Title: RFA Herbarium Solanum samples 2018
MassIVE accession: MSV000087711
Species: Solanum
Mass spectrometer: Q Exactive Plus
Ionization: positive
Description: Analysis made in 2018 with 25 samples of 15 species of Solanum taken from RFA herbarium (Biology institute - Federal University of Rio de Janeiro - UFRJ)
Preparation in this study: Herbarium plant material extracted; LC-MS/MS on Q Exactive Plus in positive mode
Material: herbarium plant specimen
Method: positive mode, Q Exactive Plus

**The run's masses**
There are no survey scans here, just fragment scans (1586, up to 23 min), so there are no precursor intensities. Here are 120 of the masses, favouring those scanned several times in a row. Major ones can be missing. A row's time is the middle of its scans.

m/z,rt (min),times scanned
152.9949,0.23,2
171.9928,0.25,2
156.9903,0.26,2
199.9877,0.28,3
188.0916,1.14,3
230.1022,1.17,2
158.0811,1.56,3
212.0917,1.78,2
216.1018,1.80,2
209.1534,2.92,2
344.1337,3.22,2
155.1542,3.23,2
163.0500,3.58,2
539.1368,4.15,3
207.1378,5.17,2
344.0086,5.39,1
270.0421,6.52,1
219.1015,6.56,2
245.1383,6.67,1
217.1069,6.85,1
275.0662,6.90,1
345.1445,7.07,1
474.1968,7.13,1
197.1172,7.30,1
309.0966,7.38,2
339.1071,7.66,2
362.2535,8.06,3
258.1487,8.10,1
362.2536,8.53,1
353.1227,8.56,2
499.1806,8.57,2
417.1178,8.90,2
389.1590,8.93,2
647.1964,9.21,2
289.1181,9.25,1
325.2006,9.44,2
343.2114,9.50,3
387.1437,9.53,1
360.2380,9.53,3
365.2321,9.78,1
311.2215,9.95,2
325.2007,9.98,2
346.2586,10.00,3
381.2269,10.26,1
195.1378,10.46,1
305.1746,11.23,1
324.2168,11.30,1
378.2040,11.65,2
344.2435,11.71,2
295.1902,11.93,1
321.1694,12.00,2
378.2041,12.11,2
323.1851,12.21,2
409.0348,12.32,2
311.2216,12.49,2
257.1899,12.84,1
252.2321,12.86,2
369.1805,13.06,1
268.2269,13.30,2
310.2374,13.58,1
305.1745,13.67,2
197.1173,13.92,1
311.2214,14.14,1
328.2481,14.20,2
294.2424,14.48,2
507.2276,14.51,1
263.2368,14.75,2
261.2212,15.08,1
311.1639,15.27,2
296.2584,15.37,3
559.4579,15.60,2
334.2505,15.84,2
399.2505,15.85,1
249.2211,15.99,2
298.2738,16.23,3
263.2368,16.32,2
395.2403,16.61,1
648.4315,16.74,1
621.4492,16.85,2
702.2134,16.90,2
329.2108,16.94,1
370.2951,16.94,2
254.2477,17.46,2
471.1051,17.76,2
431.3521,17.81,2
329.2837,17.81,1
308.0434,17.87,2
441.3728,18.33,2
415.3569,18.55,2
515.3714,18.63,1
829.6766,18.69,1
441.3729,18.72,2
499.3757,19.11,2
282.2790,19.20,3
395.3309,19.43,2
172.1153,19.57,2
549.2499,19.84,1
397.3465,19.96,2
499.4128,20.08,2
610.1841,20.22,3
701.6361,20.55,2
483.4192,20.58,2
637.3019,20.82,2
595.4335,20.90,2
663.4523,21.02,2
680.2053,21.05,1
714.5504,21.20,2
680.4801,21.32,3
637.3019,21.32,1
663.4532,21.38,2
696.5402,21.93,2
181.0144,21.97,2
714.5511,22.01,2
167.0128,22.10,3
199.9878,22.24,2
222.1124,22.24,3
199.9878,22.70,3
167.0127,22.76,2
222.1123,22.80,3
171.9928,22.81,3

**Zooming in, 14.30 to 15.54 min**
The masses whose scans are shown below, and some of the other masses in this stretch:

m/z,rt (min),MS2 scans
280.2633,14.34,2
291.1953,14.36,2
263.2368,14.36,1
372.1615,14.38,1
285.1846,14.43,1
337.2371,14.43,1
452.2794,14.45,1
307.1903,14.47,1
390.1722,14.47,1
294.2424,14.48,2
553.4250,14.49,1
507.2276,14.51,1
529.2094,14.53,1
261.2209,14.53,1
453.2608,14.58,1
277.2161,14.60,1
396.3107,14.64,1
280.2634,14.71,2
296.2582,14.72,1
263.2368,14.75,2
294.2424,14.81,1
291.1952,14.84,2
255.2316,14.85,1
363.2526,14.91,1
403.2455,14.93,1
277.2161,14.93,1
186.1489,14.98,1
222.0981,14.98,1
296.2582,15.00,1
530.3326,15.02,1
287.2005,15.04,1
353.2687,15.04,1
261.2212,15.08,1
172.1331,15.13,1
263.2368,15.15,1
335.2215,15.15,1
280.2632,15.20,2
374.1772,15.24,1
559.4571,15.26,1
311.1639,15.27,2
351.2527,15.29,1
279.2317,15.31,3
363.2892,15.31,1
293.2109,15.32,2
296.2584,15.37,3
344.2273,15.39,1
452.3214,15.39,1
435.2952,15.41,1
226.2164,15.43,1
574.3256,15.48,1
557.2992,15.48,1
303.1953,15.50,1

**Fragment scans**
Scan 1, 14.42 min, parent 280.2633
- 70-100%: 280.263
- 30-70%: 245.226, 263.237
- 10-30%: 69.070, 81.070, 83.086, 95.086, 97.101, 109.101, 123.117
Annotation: Composition C18H34NO+; not identified further. Confidence 1.00.
Peaks: m/z 280.263 C18H34NO+ precursor; m/z 263.237 C18H31O+ loss of NH3; m/z 245.226 C18H29+ loss of H2O + NH3; m/z 123.117 C9H15+ loss of C9H19NO; m/z 109.101 C8H13+ loss of C10H21NO; m/z 97.101 C7H13+ loss of C11H21NO; m/z 95.086 C7H11+ loss of C11H23NO; m/z 83.086 C6H11+ loss of C12H23NO; m/z 81.070 C6H9+ loss of C12H25NO; m/z 69.070 C5H9+

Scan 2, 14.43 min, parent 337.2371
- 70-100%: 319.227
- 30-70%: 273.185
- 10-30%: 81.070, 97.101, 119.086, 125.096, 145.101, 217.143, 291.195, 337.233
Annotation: Composition C20H33O4+; not identified further. Confidence 1.00.
Peaks: m/z 337.233 C20H33O4+ precursor; m/z 319.227 C20H31O3+ loss of H2O; m/z 291.195 C18H27O3+ loss of C2H6O; m/z 273.185 C18H25O2+; m/z 217.143 C11H21O4+ loss of C9H12; m/z 145.101 C11H13+ loss of C9H20O4; m/z 125.096 C8H13O+; m/z 119.086 C9H11+; m/z 97.101 C7H13+; m/z 81.070 C6H9+

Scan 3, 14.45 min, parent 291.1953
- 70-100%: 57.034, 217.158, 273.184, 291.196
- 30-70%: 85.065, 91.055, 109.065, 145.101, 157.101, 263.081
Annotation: Composition C18H27O3+; not identified further. Confidence 1.00.
Peaks: m/z 291.196 C18H27O3+ precursor; m/z 273.184 C18H25O2+ loss of H2O; m/z 217.158 C15H21O+ loss of C3H6O2; m/z 157.101 C12H13+ loss of C6H14O3; m/z 145.101 C11H13+ loss of C7H14O3; m/z 109.065 C7H9O+ loss of C11H18O2; m/z 91.055 C7H7+; m/z 85.065 C5H9O+; m/z 57.034 C3H5O+

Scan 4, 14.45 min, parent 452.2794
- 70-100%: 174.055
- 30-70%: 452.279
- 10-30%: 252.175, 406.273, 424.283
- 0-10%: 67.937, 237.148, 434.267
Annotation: Composition C28H38NO4+; not identified further. Confidence 0.97.
Peaks: m/z 452.279 C28H38NO4+ precursor; m/z 406.273 C27H36NO2+ loss of CH2O2; m/z 252.175 C18H22N+; m/z 237.148 C14H21O3+; m/z 174.055 C10H8NO2+

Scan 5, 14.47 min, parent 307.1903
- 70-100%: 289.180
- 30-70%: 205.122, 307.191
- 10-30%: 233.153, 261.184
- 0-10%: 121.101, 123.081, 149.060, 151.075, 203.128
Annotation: C18H27O4+; most likely C18H26O4 as [M+H]+. No structure assigned. Confidence 0.91.
Ranked candidates for C18H26O4 [M+H]+: 10-(2-ethylphenoxy)-10-oxodecanoic acid, CCc1ccccc1OC(=O)CCCCCCCCC(=O)O, p=0.45; not listed, p=0.55
Peaks: m/z 307.191 C18H27O4+ precursor; m/z 289.180 C18H25O3+ loss of H2O; m/z 261.184 C17H25O2+ loss of CH2O2; m/z 233.153 C15H21O2+ loss of C3H6O2; m/z 205.122 C13H17O2+ loss of C5H10O2; m/z 203.128 C10H19O4+ loss of C8H8; m/z 151.075 C9H11O2+ loss of C9H16O2; m/z 149.060 C9H9O2+ loss of C9H18O2; m/z 123.081 C8H11O+ loss of C10H16O3; m/z 121.101 C9H13+ loss of C9H14O4

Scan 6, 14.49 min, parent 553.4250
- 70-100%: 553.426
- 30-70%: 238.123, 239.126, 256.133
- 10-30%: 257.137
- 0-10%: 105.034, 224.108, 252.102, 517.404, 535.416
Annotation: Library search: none. Formula: undetermined. Losses from the precursor: H2O to 535.416, 2 H2O to 517.404.

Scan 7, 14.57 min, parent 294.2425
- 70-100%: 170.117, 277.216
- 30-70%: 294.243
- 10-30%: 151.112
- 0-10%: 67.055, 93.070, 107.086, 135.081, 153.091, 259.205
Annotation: Composition C18H32NO2+; not identified further. Confidence 0.98.
Peaks: m/z 294.243 C18H32NO2+ precursor; m/z 277.216 C18H29O2+ loss of NH3; m/z 259.205 C18H27O+ loss of H2O + NH3; m/z 170.117 C9H16NO2+ loss of C9H16; m/z 153.091 C9H13O2+ loss of C9H19N; m/z 151.112 C10H15O+ loss of C8H17NO; m/z 135.081 C9H11O+ loss of C9H21NO; m/z 107.086 C8H11+ loss of C10H21NO2; m/z 93.070 C7H9+; m/z 67.055 C5H7+

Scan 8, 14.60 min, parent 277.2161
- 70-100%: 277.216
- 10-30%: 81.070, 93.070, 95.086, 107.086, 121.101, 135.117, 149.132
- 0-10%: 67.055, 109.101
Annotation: Composition C18H29O2+; not identified further. Confidence 1.00.
Peaks: m/z 277.216 C18H29O2+ precursor; m/z 149.132 C11H17+ loss of C7H12O2; m/z 135.117 C10H15+ loss of C8H14O2; m/z 121.101 C9H13+ loss of C9H16O2; m/z 109.101 C8H13+ loss of C10H16O2; m/z 107.086 C8H11+ loss of C10H18O2; m/z 95.086 C7H11+ loss of C11H18O2; m/z 93.070 C7H9+ loss of C11H20O2; m/z 81.070 C6H9+ loss of C12H20O2; m/z 67.055 C5H7+

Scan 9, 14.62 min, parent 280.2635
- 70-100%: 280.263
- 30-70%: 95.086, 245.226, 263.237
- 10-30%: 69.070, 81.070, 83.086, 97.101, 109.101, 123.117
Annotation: Composition C18H34NO+; not identified further. Confidence 1.00.
Peaks: m/z 280.263 C18H34NO+ precursor; m/z 263.237 C18H31O+ loss of NH3; m/z 245.226 C18H29+ loss of H2O + NH3; m/z 123.117 C9H15+ loss of C9H19NO; m/z 109.101 C8H13+ loss of C10H21NO; m/z 97.101 C7H13+ loss of C11H21NO; m/z 95.086 C7H11+ loss of C11H23NO; m/z 83.086 C6H11+ loss of C12H23NO; m/z 81.070 C6H9+ loss of C12H25NO; m/z 69.070 C5H9+

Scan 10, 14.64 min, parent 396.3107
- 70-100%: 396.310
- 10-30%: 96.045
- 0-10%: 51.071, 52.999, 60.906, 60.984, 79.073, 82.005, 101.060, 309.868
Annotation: Tentative composition C23H42NO4+. Confidence 0.73.
Peaks: m/z 396.310 C23H42NO4+ precursor; m/z 101.060 C5H9O2+; m/z 96.045 C5H6NO+; m/z 82.005 C4H2O2+•

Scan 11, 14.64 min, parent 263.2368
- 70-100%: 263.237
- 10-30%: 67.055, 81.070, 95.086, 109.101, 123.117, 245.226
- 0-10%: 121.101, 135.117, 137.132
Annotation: Composition C18H31O+; not identified further. Confidence 1.00.
Peaks: m/z 263.237 C18H31O+ precursor; m/z 245.226 C18H29+ loss of H2O; m/z 137.132 C10H17+ loss of C8H14O; m/z 135.117 C10H15+ loss of C8H16O; m/z 123.117 C9H15+ loss of C9H16O; m/z 121.101 C9H13+ loss of C9H18O; m/z 109.101 C8H13+ loss of C10H18O; m/z 95.086 C7H11+ loss of C11H20O; m/z 81.070 C6H9+ loss of C12H22O; m/z 67.055 C5H7+ loss of C13H24O

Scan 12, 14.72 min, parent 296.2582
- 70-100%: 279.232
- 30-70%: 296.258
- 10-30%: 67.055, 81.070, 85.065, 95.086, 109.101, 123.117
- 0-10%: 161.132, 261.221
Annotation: Composition C18H34NO2+; not identified further. Confidence 1.00.
Peaks: m/z 296.258 C18H34NO2+ precursor; m/z 279.232 C18H31O2+ loss of NH3; m/z 261.221 C18H29O+ loss of H2O + NH3; m/z 161.132 C12H17+; m/z 123.117 C9H15+ loss of C9H19NO2; m/z 109.101 C8H13+ loss of C10H21NO2; m/z 95.086 C7H11+; m/z 85.065 C5H9O+; m/z 81.070 C6H9+; m/z 67.055 C5H7+

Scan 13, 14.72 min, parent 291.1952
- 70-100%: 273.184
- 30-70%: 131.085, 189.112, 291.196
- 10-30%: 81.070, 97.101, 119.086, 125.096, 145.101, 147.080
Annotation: Likely the lipid FA 18:5;O (C18H26O3, [M+H]+). Confidence 0.71.
Peaks: m/z 291.196 C18H27O3+ precursor; m/z 273.184 C18H25O2+ loss of H2O; m/z 147.080 C10H11O+ loss of C8H16O2; m/z 145.101 C11H13+ loss of C7H14O3; m/z 131.085 C10H11+ loss of C8H16O3; m/z 125.096 C8H13O+ loss of C10H14O2; m/z 119.086 C9H11+ loss of C9H16O3; m/z 97.101 C7H13+ loss of C11H14O3; m/z 81.070 C6H9+

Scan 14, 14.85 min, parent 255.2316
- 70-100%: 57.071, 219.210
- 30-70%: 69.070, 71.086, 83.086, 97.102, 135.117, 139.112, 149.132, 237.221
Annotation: Composition C16H31O2+; not identified further. Confidence 1.00.
Peaks: m/z 237.221 C16H29O+ loss of H2O; m/z 219.210 C16H27+ loss of 2 H2O; m/z 139.112 C9H15O+ loss of C7H16O; m/z 135.117 C10H15+; m/z 97.102 C7H13+ loss of C9H18O2; m/z 83.086 C6H11+ loss of C10H20O2; m/z 71.086 C5H11+ loss of C11H20O2; m/z 69.070 C5H9+ loss of C11H22O2; m/z 57.071 C4H9+ loss of C12H22O2

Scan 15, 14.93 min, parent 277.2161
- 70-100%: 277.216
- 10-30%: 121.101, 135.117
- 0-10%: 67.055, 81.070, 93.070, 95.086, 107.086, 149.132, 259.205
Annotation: Composition C18H29O2+; not identified further. Confidence 1.00. Likely class: Fatty Acyls.
Peaks: m/z 277.216 C18H29O2+ precursor; m/z 259.205 C18H27O+ loss of H2O; m/z 149.132 C11H17+ loss of C7H12O2; m/z 135.117 C10H15+ loss of C8H14O2; m/z 121.101 C9H13+ loss of C9H16O2; m/z 107.086 C8H11+ loss of C10H18O2; m/z 95.086 C7H11+ loss of C11H18O2; m/z 93.070 C7H9+ loss of C11H20O2; m/z 81.070 C6H9+ loss of C12H20O2; m/z 67.055 C5H7+

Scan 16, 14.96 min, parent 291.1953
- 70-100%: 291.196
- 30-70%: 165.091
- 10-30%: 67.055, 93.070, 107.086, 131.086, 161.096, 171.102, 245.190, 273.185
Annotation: Composition C18H27O3+; not identified further. Confidence 1.00.
Peaks: m/z 291.196 C18H27O3+ precursor; m/z 273.185 C18H25O2+ loss of H2O; m/z 245.190 C17H25O+ loss of CH2O2; m/z 171.102 C9H15O3+ loss of C9H12; m/z 165.091 C10H13O2+ loss of C8H14O; m/z 161.096 C11H13O+ loss of C7H14O2; m/z 131.086 C10H11+ loss of C8H16O3; m/z 107.086 C8H11+ loss of C10H16O3; m/z 93.070 C7H9+ loss of C11H18O3; m/z 67.055 C5H7+

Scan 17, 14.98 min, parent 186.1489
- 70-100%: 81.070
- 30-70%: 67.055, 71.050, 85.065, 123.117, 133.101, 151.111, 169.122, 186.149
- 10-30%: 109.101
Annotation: Composition C10H20NO2+; not identified further. Confidence 1.00.
Peaks: m/z 186.149 C10H20NO2+ precursor; m/z 169.122 C10H17O2+ loss of NH3; m/z 151.111 C10H15O+ loss of H2O + NH3; m/z 133.101 C10H13+ loss of 2 H2O + NH3; m/z 123.117 C9H15+ loss of CH5NO2; m/z 109.101 C8H13+ loss of C2H7NO2; m/z 85.065 C5H9O+ loss of C5H11NO; m/z 81.070 C6H9+ loss of C4H11NO2; m/z 71.050 C4H7O+ loss of C6H13NO; m/z 67.055 C5H7+ loss of C5H13NO2

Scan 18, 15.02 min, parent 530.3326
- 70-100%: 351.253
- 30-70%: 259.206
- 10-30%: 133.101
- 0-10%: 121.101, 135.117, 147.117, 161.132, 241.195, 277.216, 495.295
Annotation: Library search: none. Candidate ion formulas, none certain: C27H48NO9+, score 0.83. If C27H48NO9+: peaks explained: 495.295 C27H43O8+, 351.253 C21H35O4+, 277.216 C18H29O2+, 259.206 C18H27O+, 241.195 C18H25+, 161.132 C12H17+, 147.117 C11H15+, 135.117 C10H15+, 133.101 C10H13+, 121.101 C9H13+.

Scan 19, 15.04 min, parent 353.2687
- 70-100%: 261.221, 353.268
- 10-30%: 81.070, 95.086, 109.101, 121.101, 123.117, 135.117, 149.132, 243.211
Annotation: [M+H]+ of MG 18:3, C21H36O4. Confidence 0.93.
Peaks: m/z 353.268 C21H37O4+ precursor; m/z 261.221 C18H29O+ loss of C3H8O3; m/z 243.211 C18H27+; m/z 149.132 C11H17+; m/z 135.117 C10H15+; m/z 123.117 C9H15+; m/z 121.101 C9H13+; m/z 109.101 C8H13+; m/z 95.086 C7H11+; m/z 81.070 C6H9+

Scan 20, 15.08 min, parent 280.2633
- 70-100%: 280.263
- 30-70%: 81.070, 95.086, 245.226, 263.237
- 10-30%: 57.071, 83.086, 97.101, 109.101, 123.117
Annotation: Composition C18H34NO+; not identified further. Confidence 1.00.
Peaks: m/z 280.263 C18H34NO+ precursor; m/z 263.237 C18H31O+ loss of NH3; m/z 245.226 C18H29+ loss of H2O + NH3; m/z 123.117 C9H15+ loss of C9H19NO; m/z 109.101 C8H13+ loss of C10H21NO; m/z 97.101 C7H13+ loss of C11H21NO; m/z 95.086 C7H11+ loss of C11H23NO; m/z 83.086 C6H11+ loss of C12H23NO; m/z 81.070 C6H9+ loss of C12H25NO; m/z 57.071 C4H9+

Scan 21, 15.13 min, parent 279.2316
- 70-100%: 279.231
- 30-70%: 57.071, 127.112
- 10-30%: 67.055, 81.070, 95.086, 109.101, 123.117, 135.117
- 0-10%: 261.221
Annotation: Composition C18H31O2+; not identified further. Confidence 1.00.
Peaks: m/z 279.231 C18H31O2+ precursor; m/z 261.221 C18H29O+ loss of H2O; m/z 135.117 C10H15+ loss of C8H16O2; m/z 127.112 C8H15O+ loss of C10H16O; m/z 123.117 C9H15+ loss of C9H16O2; m/z 109.101 C8H13+ loss of C10H18O2; m/z 95.086 C7H11+ loss of C11H20O2; m/z 81.070 C6H9+ loss of C12H22O2; m/z 67.055 C5H7+; m/z 57.071 C4H9+

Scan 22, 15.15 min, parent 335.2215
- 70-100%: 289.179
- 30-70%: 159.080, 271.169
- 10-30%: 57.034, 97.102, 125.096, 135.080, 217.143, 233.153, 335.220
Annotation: Composition C20H31O4+; not identified further. Confidence 0.99.
Peaks: m/z 335.220 C20H31O4+ precursor; m/z 289.179 C18H25O3+ loss of C2H6O; m/z 271.169 C18H23O2+; m/z 233.153 C15H21O2+ loss of C5H10O2; m/z 217.143 C11H21O4+ loss of C9H10; m/z 159.080 C11H11O+ loss of C9H20O3; m/z 135.080 C9H11O+; m/z 125.096 C8H13O+; m/z 97.102 C7H13+; m/z 57.034 C3H5O+

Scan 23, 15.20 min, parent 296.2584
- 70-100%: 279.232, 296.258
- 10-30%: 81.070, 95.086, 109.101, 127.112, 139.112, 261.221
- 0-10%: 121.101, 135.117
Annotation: Composition C18H34NO2+; not identified further. Confidence 1.00.
Peaks: m/z 296.258 C18H34NO2+ precursor; m/z 279.232 C18H31O2+ loss of NH3; m/z 261.221 C18H29O+ loss of H2O + NH3; m/z 139.112 C9H15O+ loss of C9H19NO; m/z 135.117 C10H15+ loss of C8H19NO2; m/z 127.112 C8H15O+ loss of C10H19NO; m/z 121.101 C9H13+ loss of C9H21NO2; m/z 109.101 C8H13+ loss of C10H21NO2; m/z 95.086 C7H11+; m/z 81.070 C6H9+

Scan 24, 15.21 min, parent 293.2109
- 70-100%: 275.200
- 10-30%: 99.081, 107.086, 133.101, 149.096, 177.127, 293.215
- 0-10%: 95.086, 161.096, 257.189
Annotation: Composition C18H29O3+; not identified further. Confidence 1.00.
Peaks: m/z 275.200 C18H27O2+ loss of H2O; m/z 257.189 C18H25O+ loss of 2 H2O; m/z 177.127 C12H17O+ loss of C6H12O2; m/z 161.096 C11H13O+ loss of C7H16O2; m/z 149.096 C10H13O+ loss of C8H16O2; m/z 133.101 C10H13+ loss of C8H16O3; m/z 107.086 C8H11+ loss of C10H18O3; m/z 99.081 C6H11O+ loss of C12H18O2; m/z 95.086 C7H11+ loss of C11H18O3

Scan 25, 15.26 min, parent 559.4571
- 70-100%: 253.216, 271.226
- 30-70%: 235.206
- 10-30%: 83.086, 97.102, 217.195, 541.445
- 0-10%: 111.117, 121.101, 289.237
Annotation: Tentative composition C32H63O7+. This ion alone may not settle the call. Confidence 0.75.
Peaks: m/z 541.445 C32H61O6+ loss of H2O; m/z 289.237 C16H33O4+; m/z 271.226 C16H31O3+; m/z 253.216 C16H29O2+; m/z 235.206 C16H27O+; m/z 217.195 C16H25+; m/z 121.101 C9H13+; m/z 111.117 C8H15+; m/z 97.102 C7H13+; m/z 83.086 C6H11+

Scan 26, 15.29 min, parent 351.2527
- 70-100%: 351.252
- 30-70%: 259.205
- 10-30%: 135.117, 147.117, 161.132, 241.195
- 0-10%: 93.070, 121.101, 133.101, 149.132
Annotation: Composition C21H35O4+; not identified further. Confidence 1.00.
Peaks: m/z 351.252 C21H35O4+ precursor; m/z 259.205 C18H27O+ loss of C3H8O3; m/z 241.195 C18H25+; m/z 161.132 C12H17+ loss of C9H18O4; m/z 149.132 C11H17+; m/z 147.117 C11H15+; m/z 135.117 C10H15+; m/z 133.101 C10H13+; m/z 121.101 C9H13+; m/z 93.070 C7H9+

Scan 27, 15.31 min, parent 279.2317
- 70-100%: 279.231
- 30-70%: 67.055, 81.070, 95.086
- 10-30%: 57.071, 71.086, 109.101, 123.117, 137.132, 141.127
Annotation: Composition C18H31O2+; not identified further. Confidence 1.00.
Peaks: m/z 279.231 C18H31O2+ precursor; m/z 141.127 C9H17O+ loss of C9H14O; m/z 137.132 C10H17+ loss of C8H14O2; m/z 123.117 C9H15+ loss of C9H16O2; m/z 109.101 C8H13+ loss of C10H18O2; m/z 95.086 C7H11+ loss of C11H20O2; m/z 81.070 C6H9+ loss of C12H22O2; m/z 71.086 C5H11+; m/z 67.055 C5H7+; m/z 57.071 C4H9+

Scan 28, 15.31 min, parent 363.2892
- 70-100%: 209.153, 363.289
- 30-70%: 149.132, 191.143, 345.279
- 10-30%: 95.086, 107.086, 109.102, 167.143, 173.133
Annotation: Tentative composition C23H39O3+. Confidence 0.87.
Peaks: m/z 363.289 C23H39O3+ precursor; m/z 345.279 C23H37O2+ loss of H2O; m/z 209.153 C13H21O2+ loss of C10H18O; m/z 191.143 C13H19O+ loss of C10H20O2; m/z 173.133 C13H17+ loss of C10H22O3; m/z 167.143 C11H19O+ loss of C12H20O2; m/z 149.132 C11H17+; m/z 109.102 C8H13+; m/z 107.086 C8H11+; m/z 95.086 C7H11+

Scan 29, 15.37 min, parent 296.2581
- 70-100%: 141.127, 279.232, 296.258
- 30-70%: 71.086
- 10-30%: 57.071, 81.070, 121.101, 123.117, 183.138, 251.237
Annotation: Composition C18H34NO2+; not identified further. Confidence 1.00.
Peaks: m/z 296.258 C18H34NO2+ precursor; m/z 279.232 C18H31O2+ loss of NH3; m/z 251.237 C17H31O+ loss of CH3NO; m/z 183.138 C11H19O2+ loss of C7H15N; m/z 141.127 C9H17O+ loss of C9H17NO; m/z 123.117 C9H15+ loss of C9H19NO2; m/z 121.101 C9H13+ loss of C9H21NO2; m/z 81.070 C6H9+; m/z 71.086 C5H11+; m/z 57.071 C4H9+

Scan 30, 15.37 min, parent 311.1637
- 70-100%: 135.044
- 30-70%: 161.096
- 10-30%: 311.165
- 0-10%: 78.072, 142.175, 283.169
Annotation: Composition C20H23O3+; not identified further. Confidence 1.00.
Peaks: m/z 311.165 C20H23O3+ precursor; m/z 161.096 C11H13O+ loss of C9H10O2; m/z 135.044 C8H7O2+ loss of C12H16O

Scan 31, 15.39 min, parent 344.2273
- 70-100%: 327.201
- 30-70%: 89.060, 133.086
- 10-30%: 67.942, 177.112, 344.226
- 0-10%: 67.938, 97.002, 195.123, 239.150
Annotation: C14H30O8, seen as [M+NH4]+; assigned to heptaethylene glycol, OCCOCCOCCOCCOCCOCCOCCO. Confidence 0.93.
Ranked candidates for C14H30O8 [M+NH4]+: heptaethylene glycol, OCCOCCOCCOCCOCCOCCOCCO, p=0.93; not listed, p=0.07
Peaks: m/z 344.226 C14H34NO8+ precursor; m/z 327.201 C14H31O8+ loss of NH3; m/z 177.112 C8H17O4+ (*CCOCCOCCOCCO); m/z 133.086 C6H13O3+ (*CCOCCOCCO); m/z 89.060 C4H9O2+ (*CCOCCO)

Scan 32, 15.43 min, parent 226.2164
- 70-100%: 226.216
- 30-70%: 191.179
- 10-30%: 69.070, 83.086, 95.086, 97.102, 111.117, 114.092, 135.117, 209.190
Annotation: Composition C14H28NO+; not identified further. Confidence 1.00. Likely class: Fatty Acyls.
Peaks: m/z 226.216 C14H28NO+ precursor; m/z 209.190 C14H25O+ loss of NH3; m/z 191.179 C14H23+ loss of H2O + NH3; m/z 114.092 C6H12NO+ loss of C8H16; m/z 111.117 C8H15+ loss of C6H13NO; m/z 97.102 C7H13+ loss of C7H15NO; m/z 95.086 C7H11+ loss of C7H17NO; m/z 83.086 C6H11+ loss of C8H17NO; m/z 69.070 C5H9+ loss of C9H19NO

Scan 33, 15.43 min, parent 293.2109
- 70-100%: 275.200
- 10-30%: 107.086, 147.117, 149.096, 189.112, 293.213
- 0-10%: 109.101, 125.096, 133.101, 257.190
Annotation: Composition C18H29O3+; not identified further. Confidence 1.00.
Peaks: m/z 293.213 C18H29O3+ precursor; m/z 275.200 C18H27O2+ loss of H2O; m/z 257.190 C18H25O+ loss of 2 H2O; m/z 149.096 C10H13O+ loss of C8H16O2; m/z 147.117 C11H15+ loss of C7H14O3; m/z 133.101 C10H13+ loss of C8H16O3; m/z 125.096 C8H13O+ loss of C10H16O2; m/z 109.101 C8H13+ loss of C10H16O3; m/z 107.086 C8H11+ loss of C10H18O3

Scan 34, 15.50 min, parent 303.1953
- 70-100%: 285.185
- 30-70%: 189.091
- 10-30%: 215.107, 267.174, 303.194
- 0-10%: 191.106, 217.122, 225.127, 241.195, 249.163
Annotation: C19H27O3+; most likely C19H26O3 as [M+H]+. No structure assigned. Confidence 0.96.
Peaks: m/z 303.194 C19H27O3+ precursor; m/z 285.185 C19H25O2+ loss of H2O; m/z 267.174 C19H23O+ loss of 2 H2O; m/z 241.195 C18H25+ loss of CH2O3; m/z 225.127 C16H17O+; m/z 215.107 C14H15O2+ loss of C5H12O; m/z 191.106 C12H15O2+ loss of C7H12O; m/z 189.091 C12H13O2+ loss of C7H14O

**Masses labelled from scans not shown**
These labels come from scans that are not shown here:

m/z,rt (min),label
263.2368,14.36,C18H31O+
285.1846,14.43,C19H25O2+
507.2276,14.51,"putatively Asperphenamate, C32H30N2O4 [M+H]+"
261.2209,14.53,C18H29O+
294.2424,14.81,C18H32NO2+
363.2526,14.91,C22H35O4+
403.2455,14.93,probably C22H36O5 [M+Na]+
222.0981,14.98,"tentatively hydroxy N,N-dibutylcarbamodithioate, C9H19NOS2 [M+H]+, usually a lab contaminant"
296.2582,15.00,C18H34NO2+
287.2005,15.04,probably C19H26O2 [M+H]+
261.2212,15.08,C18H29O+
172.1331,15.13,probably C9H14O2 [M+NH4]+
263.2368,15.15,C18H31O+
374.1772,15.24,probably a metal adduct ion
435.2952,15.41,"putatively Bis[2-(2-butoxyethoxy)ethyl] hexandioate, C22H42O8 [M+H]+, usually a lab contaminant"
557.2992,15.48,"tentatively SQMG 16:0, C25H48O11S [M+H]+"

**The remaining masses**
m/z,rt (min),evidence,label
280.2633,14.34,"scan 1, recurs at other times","C18H34NO+ (perhaps background, or a peak's tail)"
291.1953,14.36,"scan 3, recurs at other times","C18H27O3+ (perhaps background, or a peak's tail)"
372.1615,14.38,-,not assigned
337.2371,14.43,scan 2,C20H33O4+
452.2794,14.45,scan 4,C28H38NO4+
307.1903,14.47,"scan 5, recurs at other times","probably C18H26O4 [M+H]+ (perhaps background, or a peak's tail)"
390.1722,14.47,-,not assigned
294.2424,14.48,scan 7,C18H32NO2+
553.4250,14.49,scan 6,not assigned
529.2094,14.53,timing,probably [M+Na]+ of the molecule that gives 507.2276 (putatively Asperphenamate)
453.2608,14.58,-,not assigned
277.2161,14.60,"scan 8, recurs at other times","C18H29O2+ (perhaps background, or a peak's tail)"
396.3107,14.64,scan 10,tentatively C23H42NO4+
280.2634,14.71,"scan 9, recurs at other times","C18H34NO+ (perhaps background, or a peak's tail)"
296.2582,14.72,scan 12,C18H34NO2+
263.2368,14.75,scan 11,C18H31O+
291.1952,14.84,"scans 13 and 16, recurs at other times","likely FA 18:5;O, C18H26O3 [M+H]+ (perhaps background, or a peak's tail)"
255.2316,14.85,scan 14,C16H31O2+
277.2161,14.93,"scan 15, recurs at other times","C18H29O2+ (perhaps background, or a peak's tail)"
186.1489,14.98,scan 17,C10H20NO2+
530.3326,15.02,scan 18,not assigned
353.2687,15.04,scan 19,"MG 18:3, C21H36O4 [M+H]+"
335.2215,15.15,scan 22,C20H31O4+
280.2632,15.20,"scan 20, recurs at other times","C18H34NO+ (perhaps background, or a peak's tail)"
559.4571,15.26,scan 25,tentatively C32H63O7+
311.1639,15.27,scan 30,C20H23O3+
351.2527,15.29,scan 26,C21H35O4+
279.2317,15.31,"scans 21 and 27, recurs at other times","C18H31O2+ (perhaps background, or a peak's tail)"
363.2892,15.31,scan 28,tentatively C23H39O3+
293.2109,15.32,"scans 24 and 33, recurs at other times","C18H29O3+ (perhaps background, or a peak's tail)"
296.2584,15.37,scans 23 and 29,C18H34NO2+
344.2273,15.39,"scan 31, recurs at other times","heptaethylene glycol, C14H30O8 [M+NH4]+, usually a lab contaminant (perhaps background, or a peak's tail)"
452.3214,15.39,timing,"probably [M+NH4]+ of the molecule that gives 435.2952 (putatively Bis[2-(2-butoxyethoxy)ethyl] hexandioate), usually a lab contaminant"
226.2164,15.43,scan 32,C14H28NO+
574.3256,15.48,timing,probably [M+NH4]+ of the molecule that gives 557.2992 (tentatively SQMG 16:0)
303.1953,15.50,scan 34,probably C19H26O3 [M+H]+

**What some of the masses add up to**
- At 14.51 min, 2 masses probably come from one molecule, putatively Asperphenamate (C32H30N2O4): 507.2276 [M+H]+ and 529.2094 [M+Na]+.
- At 15.41 min, 2 masses probably come from one molecule, putatively Bis[2-(2-butoxyethoxy)ethyl] hexandioate (C22H42O8), usually a lab contaminant: 435.2952 [M+H]+ and 452.3214 [M+NH4]+.
- At 15.48 min, 2 masses probably come from one molecule, tentatively SQMG 16:0 (C25H48O11S): 557.2992 [M+H]+ and 574.3256 [M+NH4]+.